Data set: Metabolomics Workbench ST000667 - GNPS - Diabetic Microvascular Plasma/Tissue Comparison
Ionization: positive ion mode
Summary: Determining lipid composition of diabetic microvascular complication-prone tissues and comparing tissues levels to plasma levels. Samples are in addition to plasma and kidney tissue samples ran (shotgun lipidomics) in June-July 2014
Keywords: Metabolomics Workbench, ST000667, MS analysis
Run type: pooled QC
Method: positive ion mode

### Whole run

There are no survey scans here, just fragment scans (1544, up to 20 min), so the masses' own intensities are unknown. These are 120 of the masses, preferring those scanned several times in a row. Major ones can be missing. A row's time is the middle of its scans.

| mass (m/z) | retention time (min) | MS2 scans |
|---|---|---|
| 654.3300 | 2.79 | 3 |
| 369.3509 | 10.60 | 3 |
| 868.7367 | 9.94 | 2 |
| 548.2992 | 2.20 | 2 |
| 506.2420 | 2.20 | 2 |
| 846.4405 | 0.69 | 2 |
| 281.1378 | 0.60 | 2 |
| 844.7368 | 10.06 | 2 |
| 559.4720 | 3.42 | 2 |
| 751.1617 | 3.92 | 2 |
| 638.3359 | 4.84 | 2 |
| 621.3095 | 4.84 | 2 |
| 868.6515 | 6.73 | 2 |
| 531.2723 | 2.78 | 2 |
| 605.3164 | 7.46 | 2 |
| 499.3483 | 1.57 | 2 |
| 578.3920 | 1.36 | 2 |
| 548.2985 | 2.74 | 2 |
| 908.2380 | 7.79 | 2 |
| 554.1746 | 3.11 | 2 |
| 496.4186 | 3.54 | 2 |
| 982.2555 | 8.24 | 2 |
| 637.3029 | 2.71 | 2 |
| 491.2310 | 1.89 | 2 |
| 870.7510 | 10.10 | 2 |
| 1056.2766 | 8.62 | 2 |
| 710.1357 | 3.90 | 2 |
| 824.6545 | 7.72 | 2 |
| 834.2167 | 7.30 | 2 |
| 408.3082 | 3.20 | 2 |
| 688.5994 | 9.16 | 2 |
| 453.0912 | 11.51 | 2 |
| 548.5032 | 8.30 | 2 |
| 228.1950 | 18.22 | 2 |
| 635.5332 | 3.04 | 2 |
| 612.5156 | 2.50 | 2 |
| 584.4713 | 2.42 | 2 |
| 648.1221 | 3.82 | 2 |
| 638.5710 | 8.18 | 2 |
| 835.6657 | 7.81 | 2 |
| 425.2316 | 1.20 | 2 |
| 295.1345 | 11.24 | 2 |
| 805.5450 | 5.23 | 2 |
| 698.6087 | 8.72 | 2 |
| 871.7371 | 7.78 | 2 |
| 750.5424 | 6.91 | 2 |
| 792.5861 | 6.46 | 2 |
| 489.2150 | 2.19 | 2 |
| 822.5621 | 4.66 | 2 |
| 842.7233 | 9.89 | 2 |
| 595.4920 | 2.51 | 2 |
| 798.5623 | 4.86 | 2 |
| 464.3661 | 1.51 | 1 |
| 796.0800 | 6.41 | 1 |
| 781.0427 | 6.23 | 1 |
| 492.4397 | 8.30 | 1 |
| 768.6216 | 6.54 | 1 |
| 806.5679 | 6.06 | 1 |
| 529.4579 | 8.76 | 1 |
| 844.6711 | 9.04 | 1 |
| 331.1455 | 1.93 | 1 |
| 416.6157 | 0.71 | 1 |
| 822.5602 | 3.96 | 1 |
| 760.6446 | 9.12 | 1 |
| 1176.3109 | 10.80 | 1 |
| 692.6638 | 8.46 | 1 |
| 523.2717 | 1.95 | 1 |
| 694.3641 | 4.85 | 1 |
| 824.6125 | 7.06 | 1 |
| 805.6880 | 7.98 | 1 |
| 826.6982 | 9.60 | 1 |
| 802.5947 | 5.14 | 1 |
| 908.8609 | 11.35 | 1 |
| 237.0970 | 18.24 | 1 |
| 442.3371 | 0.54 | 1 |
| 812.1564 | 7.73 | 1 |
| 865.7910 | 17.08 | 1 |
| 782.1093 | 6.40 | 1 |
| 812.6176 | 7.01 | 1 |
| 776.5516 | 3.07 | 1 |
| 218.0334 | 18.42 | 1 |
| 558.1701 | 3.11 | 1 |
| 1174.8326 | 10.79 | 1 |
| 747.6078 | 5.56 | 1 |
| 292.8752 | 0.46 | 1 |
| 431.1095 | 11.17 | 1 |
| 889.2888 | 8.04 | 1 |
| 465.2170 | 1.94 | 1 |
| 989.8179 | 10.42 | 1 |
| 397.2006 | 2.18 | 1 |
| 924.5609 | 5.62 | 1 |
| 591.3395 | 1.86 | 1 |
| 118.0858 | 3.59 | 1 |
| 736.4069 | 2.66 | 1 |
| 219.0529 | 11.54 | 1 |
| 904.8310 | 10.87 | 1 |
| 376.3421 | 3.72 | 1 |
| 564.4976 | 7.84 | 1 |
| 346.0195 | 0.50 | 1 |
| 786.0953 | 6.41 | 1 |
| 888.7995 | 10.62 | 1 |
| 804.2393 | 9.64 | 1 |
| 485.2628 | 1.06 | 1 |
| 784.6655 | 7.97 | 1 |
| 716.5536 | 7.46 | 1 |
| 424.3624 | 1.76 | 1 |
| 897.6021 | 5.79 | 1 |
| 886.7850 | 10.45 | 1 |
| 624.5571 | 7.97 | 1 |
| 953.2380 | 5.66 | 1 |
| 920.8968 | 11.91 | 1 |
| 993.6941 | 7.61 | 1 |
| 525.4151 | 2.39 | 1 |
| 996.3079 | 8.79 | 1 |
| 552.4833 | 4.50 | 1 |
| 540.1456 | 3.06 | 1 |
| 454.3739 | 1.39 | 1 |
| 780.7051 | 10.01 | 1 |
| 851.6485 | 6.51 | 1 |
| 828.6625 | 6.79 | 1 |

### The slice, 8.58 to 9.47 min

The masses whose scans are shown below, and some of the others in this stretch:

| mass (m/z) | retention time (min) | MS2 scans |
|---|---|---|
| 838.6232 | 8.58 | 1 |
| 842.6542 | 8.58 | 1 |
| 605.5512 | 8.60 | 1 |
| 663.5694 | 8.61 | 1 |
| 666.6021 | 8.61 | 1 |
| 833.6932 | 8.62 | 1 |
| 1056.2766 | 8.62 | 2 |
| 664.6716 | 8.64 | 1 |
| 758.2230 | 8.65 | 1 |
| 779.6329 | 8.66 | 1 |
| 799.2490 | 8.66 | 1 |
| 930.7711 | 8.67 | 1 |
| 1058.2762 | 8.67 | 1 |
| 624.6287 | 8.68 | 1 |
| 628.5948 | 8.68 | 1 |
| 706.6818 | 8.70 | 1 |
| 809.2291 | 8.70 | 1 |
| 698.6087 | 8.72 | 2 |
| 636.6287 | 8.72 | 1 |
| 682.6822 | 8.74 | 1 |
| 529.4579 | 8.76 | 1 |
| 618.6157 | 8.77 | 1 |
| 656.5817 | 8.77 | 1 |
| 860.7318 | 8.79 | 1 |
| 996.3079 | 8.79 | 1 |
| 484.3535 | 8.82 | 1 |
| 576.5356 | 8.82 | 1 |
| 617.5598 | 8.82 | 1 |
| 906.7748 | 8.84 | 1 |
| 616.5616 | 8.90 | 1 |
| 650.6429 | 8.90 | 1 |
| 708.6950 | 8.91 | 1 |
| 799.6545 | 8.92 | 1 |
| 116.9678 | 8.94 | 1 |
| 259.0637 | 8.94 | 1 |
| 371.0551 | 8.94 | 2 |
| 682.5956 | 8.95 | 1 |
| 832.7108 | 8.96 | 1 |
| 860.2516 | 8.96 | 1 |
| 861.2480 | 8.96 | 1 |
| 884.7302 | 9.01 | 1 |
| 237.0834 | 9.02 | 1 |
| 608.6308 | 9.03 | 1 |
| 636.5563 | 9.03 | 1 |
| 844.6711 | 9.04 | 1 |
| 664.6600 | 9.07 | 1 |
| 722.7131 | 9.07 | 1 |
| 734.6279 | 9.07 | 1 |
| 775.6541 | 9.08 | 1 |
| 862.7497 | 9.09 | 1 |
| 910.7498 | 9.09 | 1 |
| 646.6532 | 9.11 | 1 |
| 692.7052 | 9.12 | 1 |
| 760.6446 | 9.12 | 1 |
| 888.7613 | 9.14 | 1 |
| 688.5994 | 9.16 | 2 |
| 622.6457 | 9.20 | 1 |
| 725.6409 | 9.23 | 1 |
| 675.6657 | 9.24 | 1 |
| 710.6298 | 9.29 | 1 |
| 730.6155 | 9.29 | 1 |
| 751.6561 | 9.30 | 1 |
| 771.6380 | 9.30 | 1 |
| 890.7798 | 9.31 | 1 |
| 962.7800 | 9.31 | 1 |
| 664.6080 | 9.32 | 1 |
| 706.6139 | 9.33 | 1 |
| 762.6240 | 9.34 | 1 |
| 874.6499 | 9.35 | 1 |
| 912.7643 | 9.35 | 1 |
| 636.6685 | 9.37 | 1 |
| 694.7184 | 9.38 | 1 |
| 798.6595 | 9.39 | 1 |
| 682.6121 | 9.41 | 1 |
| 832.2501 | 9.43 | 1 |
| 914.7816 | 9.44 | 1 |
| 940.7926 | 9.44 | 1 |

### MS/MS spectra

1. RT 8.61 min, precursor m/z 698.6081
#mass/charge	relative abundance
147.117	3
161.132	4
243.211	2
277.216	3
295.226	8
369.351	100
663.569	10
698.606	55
Ion C45H80NO4+, likely [M+NH4]+ of C45H76O4; structure open. Confidence 0.99.
Peak assignments: 295.226 C18H31O3+; 369.351 C27H45+; 663.569 C45H75O3+ loss of H2O + NH3; 698.606 C45H80NO4+ (precursor)

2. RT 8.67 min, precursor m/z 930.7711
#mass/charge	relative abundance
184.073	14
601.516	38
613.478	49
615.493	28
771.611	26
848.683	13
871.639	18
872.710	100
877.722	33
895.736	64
Ion C57H104NO8+, likely [M+NH4]+ of C57H100O8; structure open. Confidence 0.88. Class: Glycerolipids.
Peak assignments: 601.516 C39H69O4+; 771.611 C48H83O7+ loss of C9H21NO; 872.710 C54H96O8+•; 895.736 C57H99O7+ loss of H2O + NH3

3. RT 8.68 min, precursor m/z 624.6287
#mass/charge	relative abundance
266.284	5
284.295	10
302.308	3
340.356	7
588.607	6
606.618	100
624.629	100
Ion C40H82NO3+, likely [M+H]+ of C40H81NO3; structure open. Confidence 0.99. Class: Sphingolipids.
Peak assignments: 266.284 C18H36N+; 284.295 C18H38NO+; 340.356 C22H46NO+; 588.607 C40H78NO+ loss of 2 H2O; 606.618 C40H80NO2+ loss of H2O; 624.629 C40H82NO3+ (precursor)

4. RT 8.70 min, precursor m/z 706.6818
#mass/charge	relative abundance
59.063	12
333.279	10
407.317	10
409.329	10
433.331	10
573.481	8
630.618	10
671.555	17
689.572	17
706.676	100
No formula scored well. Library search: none.

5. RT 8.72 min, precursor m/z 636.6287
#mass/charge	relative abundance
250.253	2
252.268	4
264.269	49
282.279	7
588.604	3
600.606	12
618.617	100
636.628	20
Cer 18:1;O2/23:0, C41H81NO3, [M+H]+; ceramide by its class-specific fragments.
Peak assignments: 252.268 C17H34N+; 264.269 C18H34N+; 282.279 C18H36NO+; 600.606 C41H78NO+ loss of 2 H2O; 618.617 C41H80NO2+ loss of H2O; 636.628 C41H82NO3+ (precursor)

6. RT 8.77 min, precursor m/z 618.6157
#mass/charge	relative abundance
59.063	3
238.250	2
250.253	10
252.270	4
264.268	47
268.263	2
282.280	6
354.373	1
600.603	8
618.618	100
Comes out with scan 5, and the two masses fit one molecule, C41H81NO3, as [M+H]+ there and [M+H-H2O]+ here. That would make the ion C41H80NO2+.
Peak assignments: 250.253 C17H32N+; 252.270 C17H34N+; 264.268 C18H34N+; 268.263 C17H34NO+; 282.280 C18H36NO+; 618.618 C41H80NO2+ (precursor)

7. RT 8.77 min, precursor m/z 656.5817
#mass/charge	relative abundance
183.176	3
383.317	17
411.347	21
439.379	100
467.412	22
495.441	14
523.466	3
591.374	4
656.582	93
[M+NH4]+ of TG 36:0, C39H74O6 (rule-based lipid annotation). Only the total of carbons and double bonds is known.
Peak assignments: 383.317 C23H43O4+; 411.347 C25H47O4+; 439.379 C27H51O4+; 467.412 C29H55O4+ loss of C10H23NO2; 495.441 C31H59O4+ loss of C8H19NO2; 656.582 C39H78NO6+ (precursor)

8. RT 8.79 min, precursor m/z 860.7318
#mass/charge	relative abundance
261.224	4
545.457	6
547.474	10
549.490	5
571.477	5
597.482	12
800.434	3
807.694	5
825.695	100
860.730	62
Ion C53H98NO7+, likely [M+NH4]+ of C53H94O7; structure open. Confidence 0.94. Class: Glycerolipids.
Peak assignments: 545.457 C35H61O4+; 547.474 C35H63O4+; 549.490 C35H65O4+; 571.477 C37H63O4+; 807.694 C53H91O5+ loss of 2 H2O + NH3; 825.695 C53H93O6+ loss of H2O + NH3; 860.730 C53H98NO7+ (precursor)

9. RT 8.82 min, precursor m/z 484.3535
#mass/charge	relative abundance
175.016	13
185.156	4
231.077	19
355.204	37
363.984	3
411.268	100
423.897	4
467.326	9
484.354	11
Tentative formulas, best first: C29H46N3O3+, score 0.54. Under C29H46N3O3+: assigned product ions: 467.326 C29H43N2O3+, 411.268 C25H35N2O3+, 355.204 C21H27N2O3+, 231.077 C12H11N2O3+. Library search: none.

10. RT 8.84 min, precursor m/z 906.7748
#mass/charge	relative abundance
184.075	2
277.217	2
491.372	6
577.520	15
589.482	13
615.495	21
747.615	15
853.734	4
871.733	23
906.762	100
Ion formula C55H104NO8+; adduct and structure open. Confidence 0.99. Class: Glycerolipids.
Peak assignments: 277.217 C18H29O2+; 577.520 C37H69O4+; 589.482 C37H65O5+; 747.615 C46H83O7+ loss of C9H21NO; 853.734 C55H97O6+ loss of 2 H2O + NH3

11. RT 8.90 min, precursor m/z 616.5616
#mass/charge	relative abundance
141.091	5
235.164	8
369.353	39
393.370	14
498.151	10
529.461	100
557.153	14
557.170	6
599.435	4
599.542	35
Tentative formulas, best first: C40H74NO3+, score 0.12. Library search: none.

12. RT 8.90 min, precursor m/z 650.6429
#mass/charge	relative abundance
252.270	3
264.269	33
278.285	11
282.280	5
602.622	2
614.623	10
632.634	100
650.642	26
Cer 42:1;O2, C42H83NO3, [M+H]+; ceramide by its class-specific fragments. Sum composition; the individual chains are not resolved.
Peak assignments: 264.269 C18H34N+; 278.285 C19H36N+; 282.280 C18H36NO+; 614.623 C42H80NO+ loss of 2 H2O; 632.634 C42H82NO2+ loss of H2O; 650.642 C42H84NO3+ (precursor)

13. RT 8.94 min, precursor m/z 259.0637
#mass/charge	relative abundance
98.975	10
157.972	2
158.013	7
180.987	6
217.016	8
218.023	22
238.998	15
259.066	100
Reads as iron adduct ion (FeC13H17NO+). Confidence 0.67.

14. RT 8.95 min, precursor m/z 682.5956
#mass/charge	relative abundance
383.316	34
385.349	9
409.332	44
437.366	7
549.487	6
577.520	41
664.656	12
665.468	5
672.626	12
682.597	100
triacylglycerol; TG 38:1; C41H76O6; [M+NH4]+.
Peak assignments: 383.316 C23H43O4+; 409.332 C25H45O4+; 437.366 C27H49O4+; 549.487 C35H65O4+ loss of C6H15NO2; 577.520 C37H69O4+ loss of C4H11NO2; 682.597 C41H80NO6+ (precursor)

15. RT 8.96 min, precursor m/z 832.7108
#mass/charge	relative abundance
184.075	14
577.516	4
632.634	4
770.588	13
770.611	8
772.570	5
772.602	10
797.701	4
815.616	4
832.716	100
Lipid: PC O-40:0 (C48H98NO7P, [M+H]+). Sum composition; the individual chains are not resolved.
Peak assignments: 184.075 C12H10NO+; 632.634 C42H82NO2+; 832.716 C48H99NO7P+ (precursor)

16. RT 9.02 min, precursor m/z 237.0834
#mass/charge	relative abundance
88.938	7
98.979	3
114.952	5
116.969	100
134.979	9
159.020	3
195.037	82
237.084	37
Reads as inorganic or metal-containing ion. Confidence 0.93.

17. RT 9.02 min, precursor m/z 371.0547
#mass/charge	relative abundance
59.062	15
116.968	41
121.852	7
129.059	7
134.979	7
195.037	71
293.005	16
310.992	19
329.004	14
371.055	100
Reads as metal adduct ion. This scan alone may not settle the call. Confidence 0.72.

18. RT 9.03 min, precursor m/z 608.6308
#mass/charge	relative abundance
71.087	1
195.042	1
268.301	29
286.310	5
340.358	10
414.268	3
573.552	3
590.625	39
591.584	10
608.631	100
Ion C40H82NO2+, likely [M+H]+ of C40H81NO2; structure open. Confidence 0.98.
Peak assignments: 268.301 C18H38N+; 286.310 C18H40NO+; 340.358 C22H46NO+; 590.625 C40H80NO+ loss of H2O; 608.631 C40H82NO2+ (precursor)

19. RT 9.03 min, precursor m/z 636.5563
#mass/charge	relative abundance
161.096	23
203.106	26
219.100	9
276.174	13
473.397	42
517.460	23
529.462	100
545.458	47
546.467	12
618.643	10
Best ion formula, uncertain: C39H74NO5+. Some main peaks are unassigned, so the spectrum may be mixed.

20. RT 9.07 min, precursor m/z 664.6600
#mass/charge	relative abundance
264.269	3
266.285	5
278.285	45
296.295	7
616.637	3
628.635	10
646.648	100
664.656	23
Ion C43H86NO3+, likely [M+H]+ of C43H85NO3; structure open. Confidence 0.99.
Peak assignments: 266.285 C18H36N+; 278.285 C19H36N+; 296.295 C19H38NO+; 646.648 C43H84NO2+ loss of H2O; 664.656 C43H86NO3+ (precursor)

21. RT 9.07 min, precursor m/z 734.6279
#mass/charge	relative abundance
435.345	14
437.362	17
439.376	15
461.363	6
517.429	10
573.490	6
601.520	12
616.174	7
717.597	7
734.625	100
triacylglycerol; TG 42:3; C45H80O6; [M+NH4]+.
Peak assignments: 435.345 C27H47O4+; 437.362 C27H49O4+; 461.363 C29H49O4+; 517.429 C33H57O4+; 573.490 C37H65O4+ loss of C8H19NO2; 601.520 C39H69O4+ loss of C6H15NO2; 734.625 C45H84NO6+ (precursor)

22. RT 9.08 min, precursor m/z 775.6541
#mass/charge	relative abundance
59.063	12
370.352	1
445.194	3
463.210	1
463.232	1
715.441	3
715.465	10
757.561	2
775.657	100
Ion formula C47H87N2O6+; adduct and structure open. This ion alone may not settle the call.

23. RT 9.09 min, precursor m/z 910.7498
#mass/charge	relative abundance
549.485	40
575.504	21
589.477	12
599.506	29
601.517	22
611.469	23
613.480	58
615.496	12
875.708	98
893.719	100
Ion formula C57H100NO7+; adduct and structure open. Confidence 0.95. Class: Glycerolipids.
Peak assignments: 549.485 C35H65O4+; 575.504 C37H67O4+; 599.506 C39H67O4+; 601.517 C39H69O4+; 611.469 C39H63O5+; 613.480 C39H65O5+; 615.496 C39H67O5+

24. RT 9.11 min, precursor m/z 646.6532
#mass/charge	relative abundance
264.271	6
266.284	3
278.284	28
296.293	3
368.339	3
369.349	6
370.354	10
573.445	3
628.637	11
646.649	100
Appears at about the same time as scan 20, and the two masses fit one molecule, C43H85NO3, as [M+H]+ there and [M+H-H2O]+ here. Tentatively the lipid Cer 43:1;O2 (C43H85NO3, [M+H-H2O]+). This scan alone may not settle the call. Confidence 0.65.
Peak assignments: 266.284 C18H36N+; 278.284 C19H36N+; 628.637 C43H82NO+ loss of H2O; 646.649 C43H84NO2+ (precursor)

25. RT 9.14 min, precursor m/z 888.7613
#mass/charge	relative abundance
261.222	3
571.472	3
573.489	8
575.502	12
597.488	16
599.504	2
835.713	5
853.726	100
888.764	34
Ion C55H102NO7+, likely [M+NH4]+ of C55H98O7; structure open. Confidence 0.99. Class: Glycerolipids.
Peak assignments: 573.489 C37H65O4+; 575.502 C37H67O4+; 853.726 C55H97O6+ loss of H2O + NH3; 888.764 C55H102NO7+ (precursor)

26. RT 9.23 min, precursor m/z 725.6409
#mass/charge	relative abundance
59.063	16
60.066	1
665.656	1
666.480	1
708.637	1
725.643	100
Best ion formula, uncertain: C43H85N2O6+. This ion alone may not settle the call.

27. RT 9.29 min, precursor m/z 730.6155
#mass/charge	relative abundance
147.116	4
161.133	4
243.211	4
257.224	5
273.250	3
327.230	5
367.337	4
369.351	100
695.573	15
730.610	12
Probably CE 22:6;O, C49H76O3, as [M+NH4]+. Confidence 0.84.
Peak assignments: 243.211 C18H27+; 369.351 C27H45+; 730.610 C49H80NO3+ (precursor)

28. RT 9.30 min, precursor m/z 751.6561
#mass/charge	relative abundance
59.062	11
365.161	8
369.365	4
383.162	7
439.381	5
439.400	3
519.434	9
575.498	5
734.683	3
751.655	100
Ion formula C45H87N2O6+; adduct and structure open. This ion alone may not settle the call.

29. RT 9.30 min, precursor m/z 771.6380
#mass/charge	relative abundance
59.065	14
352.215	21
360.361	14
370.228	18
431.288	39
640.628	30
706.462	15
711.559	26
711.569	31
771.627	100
Ion formula C51H83N2O3+; adduct and structure open. This ion alone may not settle the call.

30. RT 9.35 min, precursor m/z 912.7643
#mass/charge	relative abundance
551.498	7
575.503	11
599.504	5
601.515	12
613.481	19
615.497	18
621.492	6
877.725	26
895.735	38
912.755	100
No formula scored well. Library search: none. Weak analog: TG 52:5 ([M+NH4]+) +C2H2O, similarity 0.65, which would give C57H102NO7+.

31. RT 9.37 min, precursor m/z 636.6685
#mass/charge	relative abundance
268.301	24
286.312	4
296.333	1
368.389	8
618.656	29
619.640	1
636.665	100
Tentatively N-[(2S,3R)-3-hydroxyoctadecan-2-yl]tetracosanamide, CCCCCCCCCCCCCCCCCCCCCCCC(=O)NC(C)C(O)CCCCCCCCCCCCCCC or a related isomer (C42H85NO2, [M+H]+). Confidence 0.53.
Peak assignments: 268.301 C18H38N+; 286.312 C18H40NO+; 368.389 C24H50NO+; 618.656 C42H84NO+ loss of H2O; 619.640 C42H83O2+ loss of NH3; 636.665 C42H86NO2+ (precursor)

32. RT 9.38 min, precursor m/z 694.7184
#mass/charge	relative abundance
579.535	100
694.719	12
Reads as inorganic or metal-containing ion. Confidence 0.80.

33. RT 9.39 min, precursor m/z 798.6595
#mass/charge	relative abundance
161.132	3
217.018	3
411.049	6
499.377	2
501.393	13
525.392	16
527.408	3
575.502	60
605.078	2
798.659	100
Best ion formula, uncertain: C50H88NO6+.
Peak assignments: 161.132 C12H17+; 501.393 C32H53O4+; 525.392 C34H53O4+; 527.408 C34H55O4+; 575.502 C37H67O4+; 798.659 C50H88NO6+ (precursor)

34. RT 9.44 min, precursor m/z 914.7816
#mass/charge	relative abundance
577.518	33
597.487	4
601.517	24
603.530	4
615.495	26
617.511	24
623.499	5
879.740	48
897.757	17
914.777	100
Best ion formula, uncertain: C57H104NO7+.
Peak assignments: 577.518 C37H69O4+; 597.487 C39H65O4+; 601.517 C39H69O4+; 879.740 C57H99O6+ loss of H2O + NH3; 897.757 C57H101O7+ loss of NH3; 914.777 C57H104NO7+ (precursor)

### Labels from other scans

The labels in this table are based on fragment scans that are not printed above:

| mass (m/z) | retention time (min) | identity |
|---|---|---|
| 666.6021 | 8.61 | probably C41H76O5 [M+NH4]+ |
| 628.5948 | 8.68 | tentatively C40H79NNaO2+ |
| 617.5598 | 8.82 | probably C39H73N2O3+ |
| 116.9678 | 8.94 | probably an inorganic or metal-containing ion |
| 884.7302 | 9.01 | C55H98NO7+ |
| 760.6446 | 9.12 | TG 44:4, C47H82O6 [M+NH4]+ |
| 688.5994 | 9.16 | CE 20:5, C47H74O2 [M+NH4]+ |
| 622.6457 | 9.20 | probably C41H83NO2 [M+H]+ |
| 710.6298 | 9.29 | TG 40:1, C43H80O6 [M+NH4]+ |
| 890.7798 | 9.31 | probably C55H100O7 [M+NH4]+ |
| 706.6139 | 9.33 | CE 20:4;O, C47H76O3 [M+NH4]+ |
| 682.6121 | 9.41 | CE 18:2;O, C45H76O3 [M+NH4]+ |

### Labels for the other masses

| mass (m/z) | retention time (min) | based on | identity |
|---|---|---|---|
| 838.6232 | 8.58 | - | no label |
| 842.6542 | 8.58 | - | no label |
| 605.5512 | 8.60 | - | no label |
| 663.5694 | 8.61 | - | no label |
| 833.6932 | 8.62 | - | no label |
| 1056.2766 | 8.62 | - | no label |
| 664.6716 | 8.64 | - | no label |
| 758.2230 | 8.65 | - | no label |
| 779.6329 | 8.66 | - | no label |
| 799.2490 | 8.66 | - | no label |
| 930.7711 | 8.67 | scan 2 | probably C57H100O8 [M+NH4]+ |
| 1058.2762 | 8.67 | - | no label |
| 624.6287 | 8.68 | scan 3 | probably C40H81NO3 [M+H]+ |
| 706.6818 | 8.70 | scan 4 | no label |
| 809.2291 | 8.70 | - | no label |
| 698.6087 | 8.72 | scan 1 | probably C45H76O4 [M+NH4]+ |
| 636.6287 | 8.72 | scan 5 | Cer 18:1;O2/23:0, C41H81NO3 [M+H]+ |
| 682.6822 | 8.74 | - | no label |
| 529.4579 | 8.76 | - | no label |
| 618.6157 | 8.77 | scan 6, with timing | probably [M+H-H2O]+ of the molecule that gives 636.6287 (Cer 18:1;O2/23:0) |
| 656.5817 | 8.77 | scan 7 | TG 36:0, C39H74O6 [M+NH4]+ |
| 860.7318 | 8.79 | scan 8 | probably C53H94O7 [M+NH4]+ |
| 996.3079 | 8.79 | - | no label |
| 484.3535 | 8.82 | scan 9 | no label |
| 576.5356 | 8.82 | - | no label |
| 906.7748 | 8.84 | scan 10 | C55H104NO8+ |
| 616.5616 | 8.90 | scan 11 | no label |
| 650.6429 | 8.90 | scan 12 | Cer 42:1;O2, C42H83NO3 [M+H]+ |
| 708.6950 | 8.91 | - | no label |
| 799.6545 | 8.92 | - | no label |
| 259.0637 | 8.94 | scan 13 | probably an iron adduct ion |
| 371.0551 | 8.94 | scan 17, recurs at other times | probably a metal adduct ion (perhaps background, or a peak's tail) |
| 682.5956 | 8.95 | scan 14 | TG 38:1, C41H76O6 [M+NH4]+ |
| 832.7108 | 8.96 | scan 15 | PC O-40:0, C48H98NO7P [M+H]+ |
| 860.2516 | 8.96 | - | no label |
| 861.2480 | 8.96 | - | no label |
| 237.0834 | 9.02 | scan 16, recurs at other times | probably an inorganic or metal-containing ion (perhaps background, or a peak's tail) |
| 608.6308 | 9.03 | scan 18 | probably C40H81NO2 [M+H]+ |
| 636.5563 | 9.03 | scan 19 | tentatively C39H74NO5+ (the spectrum may be mixed) |
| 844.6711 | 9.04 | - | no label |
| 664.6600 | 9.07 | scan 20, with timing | probably [M+H]+ of the molecule that gives 646.6532 (tentatively Cer 43:1;O2) |
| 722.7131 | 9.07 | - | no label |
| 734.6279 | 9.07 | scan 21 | TG 42:3, C45H80O6 [M+NH4]+ |
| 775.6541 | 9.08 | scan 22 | probably C47H87N2O6+ |
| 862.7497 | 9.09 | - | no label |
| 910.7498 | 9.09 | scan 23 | C57H100NO7+ |
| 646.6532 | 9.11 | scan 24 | tentatively Cer 43:1;O2, C43H85NO3 [M+H-H2O]+ |
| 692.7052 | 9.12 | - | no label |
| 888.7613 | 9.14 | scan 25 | probably C55H98O7 [M+NH4]+ |
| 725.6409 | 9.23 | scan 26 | tentatively C43H85N2O6+ |
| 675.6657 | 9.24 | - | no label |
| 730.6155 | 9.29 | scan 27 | likely CE 22:6;O, C49H76O3 [M+NH4]+ |
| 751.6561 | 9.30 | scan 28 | probably C45H87N2O6+ |
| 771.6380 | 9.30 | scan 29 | probably C51H83N2O3+ |
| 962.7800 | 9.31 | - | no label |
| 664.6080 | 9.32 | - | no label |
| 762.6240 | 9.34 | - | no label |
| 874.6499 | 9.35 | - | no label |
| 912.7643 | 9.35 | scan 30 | no label |
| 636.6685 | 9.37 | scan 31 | tentatively N-[(2S,3R)-3-hydroxyoctadecan-2-yl]tetracosanamide or an isomer, C42H85NO2 [M+H]+ |
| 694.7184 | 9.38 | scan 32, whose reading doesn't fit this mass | no label |
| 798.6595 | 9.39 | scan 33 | tentatively C50H88NO6+ |
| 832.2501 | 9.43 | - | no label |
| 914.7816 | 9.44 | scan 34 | tentatively C57H104NO7+ |
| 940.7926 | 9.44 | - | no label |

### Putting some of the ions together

- At 8.72 min, 2 masses probably come from one molecule, Cer 18:1;O2/23:0 (C41H81NO3): 636.6287 [M+H]+ and 618.6157 [M+H-H2O]+.
- At 9.11 min, 2 masses probably come from one molecule, tentatively Cer 43:1;O2 (C43H85NO3): 646.6532 [M+H-H2O]+ and 664.6600 [M+H]+.